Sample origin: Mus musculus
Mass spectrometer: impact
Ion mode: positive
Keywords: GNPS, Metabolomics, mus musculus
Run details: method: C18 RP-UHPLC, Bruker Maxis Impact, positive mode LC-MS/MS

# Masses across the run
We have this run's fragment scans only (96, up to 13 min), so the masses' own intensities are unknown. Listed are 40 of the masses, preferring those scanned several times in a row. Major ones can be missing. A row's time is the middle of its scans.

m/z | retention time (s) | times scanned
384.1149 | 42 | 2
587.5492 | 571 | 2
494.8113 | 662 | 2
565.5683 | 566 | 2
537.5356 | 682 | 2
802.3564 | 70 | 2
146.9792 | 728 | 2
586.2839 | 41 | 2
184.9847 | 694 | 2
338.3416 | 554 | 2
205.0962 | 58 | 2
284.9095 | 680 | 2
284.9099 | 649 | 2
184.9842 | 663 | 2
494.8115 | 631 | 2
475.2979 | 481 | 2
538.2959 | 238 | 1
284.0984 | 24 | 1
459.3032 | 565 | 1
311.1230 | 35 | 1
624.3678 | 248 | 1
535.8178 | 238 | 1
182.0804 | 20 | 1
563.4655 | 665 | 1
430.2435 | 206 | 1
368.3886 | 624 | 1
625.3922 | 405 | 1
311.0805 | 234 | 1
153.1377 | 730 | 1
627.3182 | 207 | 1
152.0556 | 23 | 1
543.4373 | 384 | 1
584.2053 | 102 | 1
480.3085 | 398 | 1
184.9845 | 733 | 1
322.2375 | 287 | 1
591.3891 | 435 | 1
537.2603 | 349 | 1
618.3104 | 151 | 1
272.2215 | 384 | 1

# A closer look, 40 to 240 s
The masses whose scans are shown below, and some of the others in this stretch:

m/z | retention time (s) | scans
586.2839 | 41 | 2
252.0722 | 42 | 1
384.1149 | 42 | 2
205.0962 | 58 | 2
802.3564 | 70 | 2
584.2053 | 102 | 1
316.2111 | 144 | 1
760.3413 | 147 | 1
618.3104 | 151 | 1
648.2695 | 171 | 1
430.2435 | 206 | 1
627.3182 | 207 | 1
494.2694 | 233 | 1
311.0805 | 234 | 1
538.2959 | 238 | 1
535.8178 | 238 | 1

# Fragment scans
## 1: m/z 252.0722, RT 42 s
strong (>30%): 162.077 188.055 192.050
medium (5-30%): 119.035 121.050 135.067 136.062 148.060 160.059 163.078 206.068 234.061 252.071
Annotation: Likely 2-(9H-purin-6-ylamino)butanedioic acid, O=C(O)CC(Nc1ncnc2[nH]cnc12)C(=O)O (C9H9N5O4, [M+H]+). (p = 0.71).
Ranked candidates for C9H9N5O4 [M+H]+:
2-(9H-purin-6-ylamino)butanedioic acid, O=C(O)CC(Nc1ncnc2[nH]cnc12)C(=O)O, p=71%
something else, p=29%
Peak formulas, by exact mass:
m/z 252.071 C9H10N5O4+ precursor
m/z 234.061 C9H8N5O3+ (loss of H2O)
m/z 192.050 C7H6N5O2+ (*C(Nc1ncnc2[nH]cnc12)C(=O)O)
m/z 188.055 C8H6N5O+ (loss of CH2O2 + H2O)
m/z 162.077 C7H8N5+ (loss of C2H2O4)
m/z 136.062 C5H6N5+ protonated adenine
m/z 135.067 C6H7N4+ (loss of C3H3NO4)
m/z 119.035 C5H3N4+ (*c1ncnc2[nH]cnc12)

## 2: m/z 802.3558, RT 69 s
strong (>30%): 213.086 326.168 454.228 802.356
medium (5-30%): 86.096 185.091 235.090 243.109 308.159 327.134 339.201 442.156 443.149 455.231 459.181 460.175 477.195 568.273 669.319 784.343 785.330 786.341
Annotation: Losses from the precursor: NH3 to 785.330, H2O to 784.343. Fragments with one fitting formula: 86.096 C5H12N+. Often a marker: 86.096 (leucine or isoleucine immonium); isomers are possible.

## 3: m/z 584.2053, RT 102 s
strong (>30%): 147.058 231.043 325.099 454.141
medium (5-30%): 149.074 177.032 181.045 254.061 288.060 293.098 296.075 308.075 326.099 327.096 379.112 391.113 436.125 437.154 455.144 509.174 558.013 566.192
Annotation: Ion formula probably C21H38N5O10S2+. (p = 0.52).
Peak formulas, by exact mass:
m/z 566.192 C21H36N5O9S2+ (loss of H2O)
m/z 509.174 C19H33N4O8S2+ (loss of C2H5NO2)
m/z 454.141 C15H28N5O7S2+ (loss of C6H10O3)
m/z 149.074 C5H13N2OS+
m/z 147.058 C5H11N2OS+

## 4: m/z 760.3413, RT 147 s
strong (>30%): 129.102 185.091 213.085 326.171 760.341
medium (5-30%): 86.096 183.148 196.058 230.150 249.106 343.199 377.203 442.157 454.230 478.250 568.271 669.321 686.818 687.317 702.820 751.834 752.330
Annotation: Fragments with one fitting formula: 86.096 C5H12N+. Often a marker: 86.096 (leucine or isoleucine immonium); isomers are possible.

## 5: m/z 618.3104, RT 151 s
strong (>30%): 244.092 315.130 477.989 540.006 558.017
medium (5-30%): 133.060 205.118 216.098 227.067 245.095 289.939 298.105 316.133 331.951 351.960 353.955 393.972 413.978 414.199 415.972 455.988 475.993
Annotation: Ion C25H44N7O11+, likely [M+H]+ of C25H43N7O11; structure open. Much of the strong signal is not assigned to this ion.

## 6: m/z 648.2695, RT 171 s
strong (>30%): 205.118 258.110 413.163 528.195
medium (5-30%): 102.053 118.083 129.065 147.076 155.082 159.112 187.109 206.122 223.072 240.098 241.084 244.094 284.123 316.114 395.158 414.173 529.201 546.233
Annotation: Fragments with one fitting formula: 129.065 C5H9N2O2+.

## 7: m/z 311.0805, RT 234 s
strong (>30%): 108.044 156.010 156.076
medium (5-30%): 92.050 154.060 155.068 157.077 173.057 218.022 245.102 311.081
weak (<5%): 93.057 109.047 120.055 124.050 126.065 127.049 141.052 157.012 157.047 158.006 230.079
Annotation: Likely Sulfadimethoxine, COc1cc(NS(=O)(=O)c2ccc(N)cc2)nc(OC)n1 (C12H14N4O4S, [M+H]+). (p = 0.79).
Ranked candidates for C12H14N4O4S [M+H]+:
Sulfadimethoxine, COc1cc(NS(=O)(=O)c2ccc(N)cc2)nc(OC)n1, p=79%
sulphamoprine, COc1cc(OC)nc(NS(=O)(=O)c2ccc(N)cc2)n1, p=9%
Sulfadoxine, COc1ncnc(NS(=O)(=O)c2ccc(N)cc2)c1OC, p=5%
something else, p=7%
Peak formulas, by exact mass:
m/z 311.081 C12H15N4O4S+ precursor
m/z 245.102 C12H13N4O2+ (loss of H2O2S)
m/z 218.022 C6H8N3O4S+ (*S(=O)(=O)Nc1cc(OC)nc(OC)n1)
m/z 156.076 C6H10N3O2+ (*Nc1cc(OC)nc(OC)n1)
m/z 156.010 C6H6NO2S+ (*S(=O)(=O)c1ccc(N)cc1)
m/z 154.060 C6H8N3O2+ (*Nc1cc(OC)nc(OC)n1)
m/z 127.049 C5H7N2O2+ (loss of C7H8N2O2S)
m/z 108.044 C6H6NO+
m/z 92.050 C6H6N+ (*c1ccc(N)cc1)

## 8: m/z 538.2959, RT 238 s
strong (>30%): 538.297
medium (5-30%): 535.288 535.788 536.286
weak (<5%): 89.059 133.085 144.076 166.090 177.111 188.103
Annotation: Fragments with one fitting formula: 144.076 C5H10N3O2+, 89.059 C4H9O2+. Often a marker: 89.059 (polyethylene glycol unit); isomers are possible.

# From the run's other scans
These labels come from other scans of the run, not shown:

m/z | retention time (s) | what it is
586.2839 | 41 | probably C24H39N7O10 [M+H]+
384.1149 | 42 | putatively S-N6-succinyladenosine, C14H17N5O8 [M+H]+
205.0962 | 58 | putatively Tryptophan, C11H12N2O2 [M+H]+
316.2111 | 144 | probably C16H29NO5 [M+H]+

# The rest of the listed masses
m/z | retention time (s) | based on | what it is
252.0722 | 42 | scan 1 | likely 2-(9H-purin-6-ylamino)butanedioic acid, C9H9N5O4 [M+H]+
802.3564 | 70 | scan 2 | not assigned
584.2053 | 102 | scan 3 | tentatively C21H38N5O10S2+
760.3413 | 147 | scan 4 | not assigned
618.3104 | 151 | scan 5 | probably C25H43N7O11 [M+H]+ (the spectrum may be mixed)
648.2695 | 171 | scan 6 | not assigned
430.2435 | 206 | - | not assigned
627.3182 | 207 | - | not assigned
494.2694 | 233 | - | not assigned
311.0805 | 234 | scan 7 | likely Sulfadimethoxine, C12H14N4O4S [M+H]+, often an added standard
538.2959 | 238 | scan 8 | not assigned
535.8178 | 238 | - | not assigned